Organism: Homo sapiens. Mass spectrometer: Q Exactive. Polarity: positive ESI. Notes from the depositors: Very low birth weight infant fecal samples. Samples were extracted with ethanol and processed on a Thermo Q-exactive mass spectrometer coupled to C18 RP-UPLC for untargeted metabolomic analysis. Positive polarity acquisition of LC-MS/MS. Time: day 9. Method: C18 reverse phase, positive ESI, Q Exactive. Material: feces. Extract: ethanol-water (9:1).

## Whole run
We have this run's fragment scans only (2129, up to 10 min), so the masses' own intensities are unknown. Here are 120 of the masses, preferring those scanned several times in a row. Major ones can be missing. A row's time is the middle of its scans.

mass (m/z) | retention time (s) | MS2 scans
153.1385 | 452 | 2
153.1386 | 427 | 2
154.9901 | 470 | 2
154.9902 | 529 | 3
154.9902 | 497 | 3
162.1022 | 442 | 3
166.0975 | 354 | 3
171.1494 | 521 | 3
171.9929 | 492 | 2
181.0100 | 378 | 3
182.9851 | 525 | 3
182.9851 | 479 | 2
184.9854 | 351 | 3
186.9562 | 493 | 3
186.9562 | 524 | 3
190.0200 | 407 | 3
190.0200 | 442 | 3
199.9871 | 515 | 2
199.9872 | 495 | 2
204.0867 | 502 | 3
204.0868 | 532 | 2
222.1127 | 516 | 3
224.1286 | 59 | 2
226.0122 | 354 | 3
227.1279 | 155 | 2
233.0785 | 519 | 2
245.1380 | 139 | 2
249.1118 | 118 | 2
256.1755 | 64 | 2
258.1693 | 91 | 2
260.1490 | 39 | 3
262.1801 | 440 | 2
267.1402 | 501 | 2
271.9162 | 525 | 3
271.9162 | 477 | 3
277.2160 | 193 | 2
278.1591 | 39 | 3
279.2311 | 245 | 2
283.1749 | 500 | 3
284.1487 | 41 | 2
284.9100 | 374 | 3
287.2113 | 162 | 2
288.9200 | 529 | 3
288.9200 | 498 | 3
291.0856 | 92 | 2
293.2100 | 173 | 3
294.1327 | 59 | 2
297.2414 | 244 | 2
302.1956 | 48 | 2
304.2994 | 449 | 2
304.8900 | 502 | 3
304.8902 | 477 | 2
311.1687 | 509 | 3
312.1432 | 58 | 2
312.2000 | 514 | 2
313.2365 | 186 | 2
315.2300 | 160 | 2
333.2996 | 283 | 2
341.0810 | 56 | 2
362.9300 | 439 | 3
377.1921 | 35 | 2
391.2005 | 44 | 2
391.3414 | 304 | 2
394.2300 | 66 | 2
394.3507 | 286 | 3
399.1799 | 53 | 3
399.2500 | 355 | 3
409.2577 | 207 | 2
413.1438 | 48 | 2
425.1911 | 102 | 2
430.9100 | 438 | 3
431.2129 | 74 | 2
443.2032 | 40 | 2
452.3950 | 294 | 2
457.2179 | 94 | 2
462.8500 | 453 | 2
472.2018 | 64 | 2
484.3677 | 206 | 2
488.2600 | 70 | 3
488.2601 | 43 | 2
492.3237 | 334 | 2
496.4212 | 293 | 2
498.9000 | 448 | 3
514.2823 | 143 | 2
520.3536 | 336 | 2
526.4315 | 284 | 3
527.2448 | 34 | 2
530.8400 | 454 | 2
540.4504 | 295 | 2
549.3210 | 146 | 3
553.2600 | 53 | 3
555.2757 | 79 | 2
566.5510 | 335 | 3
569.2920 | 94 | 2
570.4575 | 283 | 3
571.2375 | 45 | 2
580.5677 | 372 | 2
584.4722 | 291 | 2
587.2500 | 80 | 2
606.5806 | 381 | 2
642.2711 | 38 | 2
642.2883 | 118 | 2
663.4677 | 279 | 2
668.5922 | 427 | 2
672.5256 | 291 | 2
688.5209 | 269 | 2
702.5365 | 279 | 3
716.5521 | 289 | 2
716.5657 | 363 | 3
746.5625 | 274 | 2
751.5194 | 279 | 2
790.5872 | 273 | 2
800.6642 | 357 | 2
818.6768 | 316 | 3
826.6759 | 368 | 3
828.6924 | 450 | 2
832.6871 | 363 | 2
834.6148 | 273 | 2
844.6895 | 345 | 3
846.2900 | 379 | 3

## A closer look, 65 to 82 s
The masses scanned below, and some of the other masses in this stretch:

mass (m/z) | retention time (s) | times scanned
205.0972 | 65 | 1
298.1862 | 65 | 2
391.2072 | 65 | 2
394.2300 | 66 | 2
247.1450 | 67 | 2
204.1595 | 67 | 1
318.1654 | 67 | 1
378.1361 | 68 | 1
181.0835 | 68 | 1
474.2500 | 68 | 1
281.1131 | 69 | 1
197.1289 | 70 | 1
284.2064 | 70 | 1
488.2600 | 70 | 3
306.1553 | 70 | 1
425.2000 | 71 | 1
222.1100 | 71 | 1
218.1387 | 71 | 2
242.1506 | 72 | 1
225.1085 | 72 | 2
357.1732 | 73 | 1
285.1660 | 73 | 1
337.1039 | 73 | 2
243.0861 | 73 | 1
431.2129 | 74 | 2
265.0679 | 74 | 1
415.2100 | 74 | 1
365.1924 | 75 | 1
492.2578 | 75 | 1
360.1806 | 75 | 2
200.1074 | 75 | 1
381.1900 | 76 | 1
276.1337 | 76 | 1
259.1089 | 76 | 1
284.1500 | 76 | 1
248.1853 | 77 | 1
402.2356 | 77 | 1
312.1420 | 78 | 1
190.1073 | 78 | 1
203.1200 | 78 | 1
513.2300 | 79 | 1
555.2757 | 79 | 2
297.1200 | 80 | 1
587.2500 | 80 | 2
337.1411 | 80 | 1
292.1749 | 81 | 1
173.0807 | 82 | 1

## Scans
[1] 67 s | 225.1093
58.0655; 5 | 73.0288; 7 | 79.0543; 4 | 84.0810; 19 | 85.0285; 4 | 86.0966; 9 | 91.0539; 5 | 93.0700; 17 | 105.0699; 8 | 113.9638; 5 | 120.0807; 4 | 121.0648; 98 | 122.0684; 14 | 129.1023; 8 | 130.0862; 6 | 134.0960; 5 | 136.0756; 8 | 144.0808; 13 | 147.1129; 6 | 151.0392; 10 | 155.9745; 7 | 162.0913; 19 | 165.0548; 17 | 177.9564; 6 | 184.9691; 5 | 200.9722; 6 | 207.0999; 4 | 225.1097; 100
By mass alone: 147.1129 C6H15N2O2+, 144.0808 C10H10N+, 134.0960 C9H12N+, 86.0966 C5H12N+, 84.0810 C5H10N+, 73.0288 C3H5O2+. Commonly read as 84.0810 (lysine or pipecolate immonium), though other structures fit. Candidate ion formulas, none certain: C8H13N6O2+ 0.40. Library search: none.

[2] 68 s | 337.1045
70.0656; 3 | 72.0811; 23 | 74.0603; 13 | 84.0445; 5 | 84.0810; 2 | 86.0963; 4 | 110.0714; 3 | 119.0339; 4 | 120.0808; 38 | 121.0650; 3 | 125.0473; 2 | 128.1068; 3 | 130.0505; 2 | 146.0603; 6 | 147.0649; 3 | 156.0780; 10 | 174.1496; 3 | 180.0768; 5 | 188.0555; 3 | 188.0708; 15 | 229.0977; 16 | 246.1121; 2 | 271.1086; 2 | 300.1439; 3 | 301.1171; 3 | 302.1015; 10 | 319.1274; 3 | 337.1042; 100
By mass alone: 130.0505 C5H8NO3+, 120.0808 C8H10N+, 86.0963 C5H12N+, 84.0810 C5H10N+, 84.0445 C4H6NO+, 74.0603 C3H8NO+, 72.0811 C4H10N+, 70.0656 C4H8N+. Commonly read as 120.0808 (phenylalanine immonium), though other structures fit. No formula scored well. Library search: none.

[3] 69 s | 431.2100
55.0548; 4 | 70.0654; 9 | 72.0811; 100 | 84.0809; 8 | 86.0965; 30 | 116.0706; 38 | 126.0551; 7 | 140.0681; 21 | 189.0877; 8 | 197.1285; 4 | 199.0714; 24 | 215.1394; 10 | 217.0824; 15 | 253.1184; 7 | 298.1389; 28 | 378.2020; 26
By mass alone: 116.0706 C5H10NO2+, 86.0965 C5H12N+, 84.0809 C5H10N+, 72.0811 C4H10N+, 70.0654 C4H8N+. Commonly read as 86.0965 (leucine or isoleucine immonium), though other structures fit. No formula scored well. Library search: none.

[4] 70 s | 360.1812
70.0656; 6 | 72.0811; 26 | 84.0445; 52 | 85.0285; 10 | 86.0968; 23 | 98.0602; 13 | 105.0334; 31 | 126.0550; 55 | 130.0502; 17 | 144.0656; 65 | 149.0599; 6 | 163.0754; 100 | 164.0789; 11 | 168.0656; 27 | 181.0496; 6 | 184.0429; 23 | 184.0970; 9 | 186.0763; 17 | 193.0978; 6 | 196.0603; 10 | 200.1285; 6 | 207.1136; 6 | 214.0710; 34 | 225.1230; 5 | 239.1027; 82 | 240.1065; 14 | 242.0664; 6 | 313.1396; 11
Tentative composition C20H26NO5+. A better scan would help confirm this. Confidence 0.84.
Assigned peaks: 70.0656 C4H8N+; 72.0811 C4H10N+; 84.0445 C4H6NO+; 85.0285 C4H5O2+; 86.0968 C5H12N+; 98.0602 C5H8NO+; 105.0334 C7H5O+; 126.0550 C6H8NO2+; 130.0502 C5H8NO3+; 144.0656 C6H10NO3+; 149.0599 C9H9O2+; 163.0754 C10H11O2+; 168.0656 C8H10NO3+; 181.0496 C9H9O4+; 184.0970 C9H14NO3+; 186.0763 C8H12NO4+; 196.0603 C9H10NO4+; 200.1285 C10H18NO3+; 214.0710 C9H12NO5+

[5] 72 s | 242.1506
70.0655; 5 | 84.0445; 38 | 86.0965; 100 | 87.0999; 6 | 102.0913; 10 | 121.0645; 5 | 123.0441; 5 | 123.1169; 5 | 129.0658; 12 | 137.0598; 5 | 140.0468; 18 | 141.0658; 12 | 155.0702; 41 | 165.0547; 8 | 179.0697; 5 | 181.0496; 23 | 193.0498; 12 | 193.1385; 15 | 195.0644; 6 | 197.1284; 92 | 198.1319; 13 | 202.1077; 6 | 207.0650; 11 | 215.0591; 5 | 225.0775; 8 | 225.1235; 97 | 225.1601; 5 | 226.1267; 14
Likely formula C11H19N3O3 ([M+H]+, ion C11H20N3O3+). Confidence 0.91. Likely class: Carboxylic acids and derivatives.
Possible structures for C11H19N3O3 [M+H]+ (probability): CC(C)CC1NC(=O)C(CCC(N)=O)NC1=O 0.53; something else 0.47
Assigned peaks: 70.0655 C4H8N+; 84.0445 C4H6NO+; 86.0965 C5H12N+; 102.0913 C5H12NO+; 121.0645 C8H9O+; 123.0441 C7H7O2+; 123.1169 C9H15+; 129.0658 C5H9N2O2+; 137.0598 C8H9O2+; 140.0468 C7H8O3+•; 141.0658 C6H9N2O2+; 155.0702 C8H11O3+ (C3H9N3 lost); 197.1284 C10H17N2O2+ (CH3NO lost); 225.1235 C11H17N2O3+ (NH3 lost)

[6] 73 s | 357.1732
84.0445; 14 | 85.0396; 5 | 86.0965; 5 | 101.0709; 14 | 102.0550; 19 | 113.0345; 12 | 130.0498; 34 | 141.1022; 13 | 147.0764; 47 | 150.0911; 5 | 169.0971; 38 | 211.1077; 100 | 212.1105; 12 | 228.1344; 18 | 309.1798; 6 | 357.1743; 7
By mass alone: 147.0764 C5H11N2O3+, 130.0498 C5H8NO3+, 113.0345 C4H5N2O2+, 102.0550 C4H8NO2+, 101.0709 C4H9N2O+, 84.0445 C4H6NO+. No formula scored well. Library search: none.

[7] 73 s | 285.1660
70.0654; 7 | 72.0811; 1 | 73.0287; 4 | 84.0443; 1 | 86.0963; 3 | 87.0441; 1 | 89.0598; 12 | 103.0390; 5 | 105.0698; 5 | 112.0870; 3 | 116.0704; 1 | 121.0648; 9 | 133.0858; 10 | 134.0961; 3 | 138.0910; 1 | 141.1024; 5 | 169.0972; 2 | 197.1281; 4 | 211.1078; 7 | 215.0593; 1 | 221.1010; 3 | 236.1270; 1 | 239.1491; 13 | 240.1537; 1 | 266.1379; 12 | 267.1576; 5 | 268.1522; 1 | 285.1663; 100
By mass alone: 105.0698 C8H9+, 103.0390 C4H7O3+, 89.0598 C4H9O2+, 87.0441 C4H7O2+, 86.0963 C5H12N+, 84.0443 C4H6NO+, 73.0287 C3H5O2+, 72.0811 C4H10N+, 70.0654 C4H8N+. Commonly read as 89.0598 (polyethylene glycol unit), 86.0963 (leucine or isoleucine immonium), 70.0654 (proline immonium), though other structures fit. No formula scored well. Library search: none.

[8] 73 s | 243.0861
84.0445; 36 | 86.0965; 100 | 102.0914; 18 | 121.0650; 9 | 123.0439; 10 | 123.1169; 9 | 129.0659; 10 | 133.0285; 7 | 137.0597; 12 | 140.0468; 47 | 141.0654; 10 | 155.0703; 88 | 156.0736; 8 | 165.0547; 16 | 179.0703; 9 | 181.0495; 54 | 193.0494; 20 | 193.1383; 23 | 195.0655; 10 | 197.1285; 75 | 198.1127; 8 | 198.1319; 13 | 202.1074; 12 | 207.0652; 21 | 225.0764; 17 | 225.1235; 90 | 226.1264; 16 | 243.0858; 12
Losses from the precursor: H2O to 225.0764, 2 H2O to 207.0652. By mass alone: 141.0654 C6H9N2O2+, 84.0445 C4H6NO+. Commonly read as 84.0445 (glutamate or glutamine fragment), though other structures fit. No formula scored well. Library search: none.

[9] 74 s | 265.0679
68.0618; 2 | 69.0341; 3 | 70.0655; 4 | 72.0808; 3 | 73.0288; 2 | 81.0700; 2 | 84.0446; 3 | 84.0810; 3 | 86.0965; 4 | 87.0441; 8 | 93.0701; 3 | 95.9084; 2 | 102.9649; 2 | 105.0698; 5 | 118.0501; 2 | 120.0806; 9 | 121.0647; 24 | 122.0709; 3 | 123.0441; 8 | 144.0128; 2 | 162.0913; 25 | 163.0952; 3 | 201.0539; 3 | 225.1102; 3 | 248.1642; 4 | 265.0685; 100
By mass alone: 118.0501 C4H8NO3+, 105.0698 C8H9+, 93.0701 C7H9+, 87.0441 C4H7O2+, 86.0965 C5H12N+, 84.0810 C5H10N+, 84.0446 C4H6NO+, 81.0700 C6H9+, 73.0288 C3H5O2+, 72.0808 C4H10N+, 69.0341 C4H5O+. Commonly read as 86.0965 (leucine or isoleucine immonium), though other structures fit. No formula scored well. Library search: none.

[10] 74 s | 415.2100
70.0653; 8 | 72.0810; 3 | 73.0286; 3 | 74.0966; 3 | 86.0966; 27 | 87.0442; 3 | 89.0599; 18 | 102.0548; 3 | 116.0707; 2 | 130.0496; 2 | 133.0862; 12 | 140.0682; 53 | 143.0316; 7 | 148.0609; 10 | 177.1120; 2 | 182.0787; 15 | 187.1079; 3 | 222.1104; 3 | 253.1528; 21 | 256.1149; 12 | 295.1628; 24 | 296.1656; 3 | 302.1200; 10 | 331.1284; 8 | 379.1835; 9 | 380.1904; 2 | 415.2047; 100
By mass alone: 133.0862 C6H13O3+, 102.0548 C4H8NO2+, 89.0599 C4H9O2+, 87.0442 C4H7O2+, 86.0966 C5H12N+, 73.0286 C3H5O2+, 72.0810 C4H10N+, 70.0653 C4H8N+. Commonly read as 133.0862 (polyethylene glycol unit), 89.0599 (polyethylene glycol unit), 86.0966 (leucine or isoleucine immonium), though other structures fit. No formula scored well. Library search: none.

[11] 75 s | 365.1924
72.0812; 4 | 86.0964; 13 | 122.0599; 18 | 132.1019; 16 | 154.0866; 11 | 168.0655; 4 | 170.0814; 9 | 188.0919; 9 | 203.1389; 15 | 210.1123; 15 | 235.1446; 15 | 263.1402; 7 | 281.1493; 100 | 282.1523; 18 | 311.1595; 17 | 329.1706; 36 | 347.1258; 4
Likely formula C15H28N2O8 ([M+H]+, ion C15H29N2O8+). Confidence 0.96.
Assigned peaks: 72.0812 C4H10N+; 86.0964 C5H12N+; 122.0599 C7H8NO+; 132.1019 C6H14NO2+; 154.0866 C8H12NO2+; 168.0655 C8H10NO3+; 170.0814 C8H12NO3+; 188.0919 C8H14NO4+; 203.1389 C9H19N2O3+; 235.1446 C13H19N2O2+; 263.1402 C14H19N2O3+; 281.1493 C14H21N2O4+; 311.1595 C15H23N2O5+ (3 H2O lost); 329.1706 C15H25N2O6+ (2 H2O lost)

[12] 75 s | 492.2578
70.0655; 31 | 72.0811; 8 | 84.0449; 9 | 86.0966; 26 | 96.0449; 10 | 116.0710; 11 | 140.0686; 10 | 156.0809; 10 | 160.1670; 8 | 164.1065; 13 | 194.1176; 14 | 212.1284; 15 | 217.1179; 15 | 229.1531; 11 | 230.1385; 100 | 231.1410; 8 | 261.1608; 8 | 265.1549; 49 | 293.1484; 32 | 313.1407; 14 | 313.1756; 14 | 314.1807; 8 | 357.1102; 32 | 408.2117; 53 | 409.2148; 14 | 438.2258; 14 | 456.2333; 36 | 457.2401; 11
Tentative composition C21H38N3O10+. Confidence 0.54.
Assigned peaks: 70.0655 C4H8N+; 72.0811 C4H10N+; 84.0449 C4H6NO+; 86.0966 C5H12N+; 96.0449 C5H6NO+; 116.0710 C5H10NO2+; 156.0809 C11H10N+; 164.1065 C10H14NO+; 194.1176 C11H16NO2+; 212.1284 C11H18NO3+; 217.1179 C9H17N2O4+; 230.1385 C11H20NO4+; 261.1608 C15H21N2O2+; 265.1549 C14H21N2O3+; 313.1407 C14H21N2O6+; 313.1756 C15H25N2O5+; 314.1807 C12H28NO8+; 408.2117 C20H30N3O6+; 438.2258 C21H32N3O7+ (3 H2O lost); 456.2333 C21H34N3O8+ (2 H2O lost); 457.2401 C21H35N3O8+•

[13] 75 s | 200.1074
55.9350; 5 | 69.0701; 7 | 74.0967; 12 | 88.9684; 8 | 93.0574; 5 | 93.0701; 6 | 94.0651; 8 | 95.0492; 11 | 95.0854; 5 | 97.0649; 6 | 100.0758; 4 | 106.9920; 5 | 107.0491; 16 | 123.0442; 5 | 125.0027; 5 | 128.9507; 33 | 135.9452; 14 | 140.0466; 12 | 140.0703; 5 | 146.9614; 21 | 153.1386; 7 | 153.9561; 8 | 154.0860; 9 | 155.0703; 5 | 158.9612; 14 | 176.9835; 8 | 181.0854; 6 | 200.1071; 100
Likely formula C13H13NO ([M+H]+, ion C13H14NO+).

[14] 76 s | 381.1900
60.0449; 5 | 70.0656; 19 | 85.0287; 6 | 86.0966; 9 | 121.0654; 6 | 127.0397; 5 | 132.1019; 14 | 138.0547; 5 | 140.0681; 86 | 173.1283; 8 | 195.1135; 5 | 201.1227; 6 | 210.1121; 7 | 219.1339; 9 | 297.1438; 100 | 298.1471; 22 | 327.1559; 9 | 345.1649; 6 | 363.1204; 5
By mass alone: 121.0654 C8H9O+, 86.0966 C5H12N+, 85.0287 C4H5O2+, 70.0656 C4H8N+, 60.0449 C2H6NO+. Commonly read as 70.0656 (proline immonium), though other structures fit. No formula scored well. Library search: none.

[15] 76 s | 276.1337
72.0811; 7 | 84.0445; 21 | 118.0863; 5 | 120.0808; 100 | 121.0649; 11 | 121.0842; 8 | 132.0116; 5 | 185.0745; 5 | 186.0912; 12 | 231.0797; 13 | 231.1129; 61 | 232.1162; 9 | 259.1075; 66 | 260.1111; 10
The ion is C14H18N3O3+. Confidence 1.00.
Assigned peaks: 72.0811 C4H10N+; 84.0445 C4H6NO+; 118.0863 C5H12NO2+; 120.0808 C8H10N+; 121.0649 C8H9O+; 186.0912 C12H12NO+ (C2H6N2O2 lost); 231.1129 C13H15N2O2+ (CH3NO lost); 259.1075 C14H15N2O3+ (NH3 lost)

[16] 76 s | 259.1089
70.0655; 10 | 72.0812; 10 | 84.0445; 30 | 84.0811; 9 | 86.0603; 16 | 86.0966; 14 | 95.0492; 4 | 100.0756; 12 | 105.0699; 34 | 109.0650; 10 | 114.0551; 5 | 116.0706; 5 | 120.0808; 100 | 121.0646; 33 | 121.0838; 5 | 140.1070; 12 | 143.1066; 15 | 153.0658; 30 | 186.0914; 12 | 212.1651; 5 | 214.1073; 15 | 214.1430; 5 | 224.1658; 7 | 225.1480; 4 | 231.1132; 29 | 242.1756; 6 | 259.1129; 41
Losses from the precursor: CO to 231.1132. By mass alone: 120.0808 C8H10N+, 109.0650 C7H9O+, 105.0699 C8H9+, 86.0603 C4H8NO+, 84.0811 C5H10N+, 84.0445 C4H6NO+, 72.0812 C4H10N+, 70.0655 C4H8N+. Commonly read as 120.0808 (phenylalanine immonium), 84.0445 (glutamate or glutamine fragment), though other structures fit. Candidate ion formulas, none certain: C14H15N2O3+ 0.10. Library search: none.

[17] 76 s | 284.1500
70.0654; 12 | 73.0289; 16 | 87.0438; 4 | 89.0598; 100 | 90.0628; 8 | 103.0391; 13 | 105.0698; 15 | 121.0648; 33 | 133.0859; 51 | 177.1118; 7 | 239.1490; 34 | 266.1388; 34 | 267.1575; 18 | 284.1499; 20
Tentative composition C14H22NO5+. Another ion of the same compound would help confirm this. Confidence 0.76.
Assigned peaks: 70.0654 C4H8N+; 73.0289 C3H5O2+; 87.0438 C4H7O2+; 89.0598 C4H9O2+; 103.0391 C4H7O3+; 105.0698 C8H9+; 121.0648 C8H9O+; 133.0859 C6H13O3+; 177.1118 C8H17O4+; 266.1388 C14H20NO4+ (H2O lost); 284.1499 precursor

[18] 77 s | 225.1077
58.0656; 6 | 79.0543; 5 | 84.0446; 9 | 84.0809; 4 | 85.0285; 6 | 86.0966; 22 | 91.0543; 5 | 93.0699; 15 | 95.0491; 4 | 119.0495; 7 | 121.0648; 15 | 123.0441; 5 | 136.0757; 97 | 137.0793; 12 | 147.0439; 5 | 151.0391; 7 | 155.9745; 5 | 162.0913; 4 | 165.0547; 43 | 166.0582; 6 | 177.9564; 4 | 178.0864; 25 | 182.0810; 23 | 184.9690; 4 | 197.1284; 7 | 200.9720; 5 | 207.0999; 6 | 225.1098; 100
By mass alone: 86.0966 C5H12N+, 84.0446 C4H6NO+, 58.0656 C3H8N+. Commonly read as 86.0966 (leucine or isoleucine immonium), though other structures fit. No formula scored well. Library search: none.

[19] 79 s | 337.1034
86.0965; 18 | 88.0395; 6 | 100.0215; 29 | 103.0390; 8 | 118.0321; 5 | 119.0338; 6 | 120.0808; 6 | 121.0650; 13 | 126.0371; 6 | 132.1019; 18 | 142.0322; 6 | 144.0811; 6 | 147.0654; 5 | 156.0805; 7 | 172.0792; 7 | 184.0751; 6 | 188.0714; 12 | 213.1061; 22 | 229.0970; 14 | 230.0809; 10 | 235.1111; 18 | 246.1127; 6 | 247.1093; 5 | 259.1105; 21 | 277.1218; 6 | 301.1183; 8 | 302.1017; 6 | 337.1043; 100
By mass alone: 144.0811 C10H10N+, 120.0808 C8H10N+, 103.0390 C4H7O3+, 88.0395 C3H6NO2+, 86.0965 C5H12N+. Commonly read as 120.0808 (phenylalanine immonium), though other structures fit. No formula scored well. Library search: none.

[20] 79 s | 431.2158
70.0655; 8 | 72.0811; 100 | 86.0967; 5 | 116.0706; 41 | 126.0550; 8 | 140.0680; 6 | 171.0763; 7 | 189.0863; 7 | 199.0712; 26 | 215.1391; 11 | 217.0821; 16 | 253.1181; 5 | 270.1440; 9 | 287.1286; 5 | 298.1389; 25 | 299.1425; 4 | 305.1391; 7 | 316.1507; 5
Likely formula C18H30N4O8 ([M+H]+, ion C18H31N4O8+). Confidence 0.99.
Assigned peaks: 70.0655 C4H8N+; 72.0811 C4H10N+; 86.0967 C5H12N+; 116.0706 C5H10NO2+; 126.0550 C6H8NO2+; 171.0763 C7H11N2O3+; 189.0863 C7H13N2O4+; 199.0712 C8H11N2O4+; 215.1391 C10H19N2O3+; 217.0821 C8H13N2O5+; 253.1181 C12H17N2O4+; 270.1440 C12H20N3O4+; 298.1389 C13H20N3O5+; 316.1507 C13H22N3O6+

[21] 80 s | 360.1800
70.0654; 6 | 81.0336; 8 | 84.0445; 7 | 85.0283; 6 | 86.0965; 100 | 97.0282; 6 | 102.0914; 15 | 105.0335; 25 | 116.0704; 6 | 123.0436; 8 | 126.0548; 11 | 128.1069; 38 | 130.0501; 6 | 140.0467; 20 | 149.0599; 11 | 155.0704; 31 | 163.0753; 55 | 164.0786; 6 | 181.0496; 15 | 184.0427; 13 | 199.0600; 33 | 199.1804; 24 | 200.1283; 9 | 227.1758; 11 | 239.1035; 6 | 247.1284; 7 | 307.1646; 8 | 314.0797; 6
Tentative composition C20H26NO5+. Confidence 0.53.
Assigned peaks: 70.0654 C4H8N+; 81.0336 C5H5O+; 84.0445 C4H6NO+; 85.0283 C4H5O2+; 86.0965 C5H12N+; 97.0282 C5H5O2+; 102.0914 C5H12NO+; 105.0335 C7H5O+; 116.0704 C5H10NO2+; 123.0436 C7H7O2+; 126.0548 C6H8NO2+; 128.1069 C7H14NO+; 130.0501 C5H8NO3+; 140.0467 C7H8O3+•; 149.0599 C9H9O2+; 155.0704 C8H11O3+; 163.0753 C10H11O2+; 181.0496 C9H9O4+; 199.0600 C9H11O5+; 200.1283 C10H18NO3+

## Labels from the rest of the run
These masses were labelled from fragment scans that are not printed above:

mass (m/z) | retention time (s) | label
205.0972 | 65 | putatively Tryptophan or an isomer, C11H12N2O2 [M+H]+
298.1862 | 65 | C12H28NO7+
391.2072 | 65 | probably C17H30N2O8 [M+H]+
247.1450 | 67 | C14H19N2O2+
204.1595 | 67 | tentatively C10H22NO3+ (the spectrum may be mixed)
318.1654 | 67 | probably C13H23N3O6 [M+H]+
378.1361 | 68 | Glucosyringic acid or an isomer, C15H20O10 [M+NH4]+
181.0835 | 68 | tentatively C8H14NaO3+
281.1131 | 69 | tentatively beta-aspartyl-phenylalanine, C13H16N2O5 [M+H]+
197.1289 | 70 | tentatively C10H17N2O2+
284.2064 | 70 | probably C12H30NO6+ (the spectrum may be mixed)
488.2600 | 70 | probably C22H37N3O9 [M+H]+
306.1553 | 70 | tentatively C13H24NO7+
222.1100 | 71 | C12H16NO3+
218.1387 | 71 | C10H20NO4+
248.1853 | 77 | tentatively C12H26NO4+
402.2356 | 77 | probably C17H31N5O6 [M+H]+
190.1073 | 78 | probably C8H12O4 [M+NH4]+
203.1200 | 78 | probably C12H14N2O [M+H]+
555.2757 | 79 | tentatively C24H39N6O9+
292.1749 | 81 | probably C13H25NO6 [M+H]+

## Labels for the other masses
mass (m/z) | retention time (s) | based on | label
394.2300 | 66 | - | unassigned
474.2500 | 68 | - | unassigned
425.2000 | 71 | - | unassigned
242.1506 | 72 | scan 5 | probably C11H19N3O3 [M+H]+
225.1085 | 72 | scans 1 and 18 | unassigned
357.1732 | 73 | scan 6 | unassigned
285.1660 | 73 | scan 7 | unassigned
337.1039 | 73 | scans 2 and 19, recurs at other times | unassigned (perhaps background, or a peak's tail)
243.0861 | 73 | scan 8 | unassigned
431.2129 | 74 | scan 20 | probably C18H30N4O8 [M+H]+
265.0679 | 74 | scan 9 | unassigned
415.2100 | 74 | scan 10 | unassigned
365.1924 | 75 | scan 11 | probably C15H28N2O8 [M+H]+
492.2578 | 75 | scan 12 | tentatively C21H38N3O10+
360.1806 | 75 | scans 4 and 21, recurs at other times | tentatively C20H26NO5+ (perhaps background, or a peak's tail)
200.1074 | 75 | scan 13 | probably C13H13NO [M+H]+
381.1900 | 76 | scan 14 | unassigned
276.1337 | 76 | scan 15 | C14H18N3O3+
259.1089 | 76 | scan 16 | unassigned
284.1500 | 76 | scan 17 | tentatively C14H22NO5+
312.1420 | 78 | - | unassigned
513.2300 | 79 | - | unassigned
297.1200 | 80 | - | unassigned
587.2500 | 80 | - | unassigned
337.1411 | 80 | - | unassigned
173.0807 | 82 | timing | probably [M+H]+ of the molecule that gives 190.1073 (C8H12O4)

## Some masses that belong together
- At 78 s, 2 masses probably come from one molecule, C8H12O4: 190.1073 [M+NH4]+ and 173.0807 [M+H]+.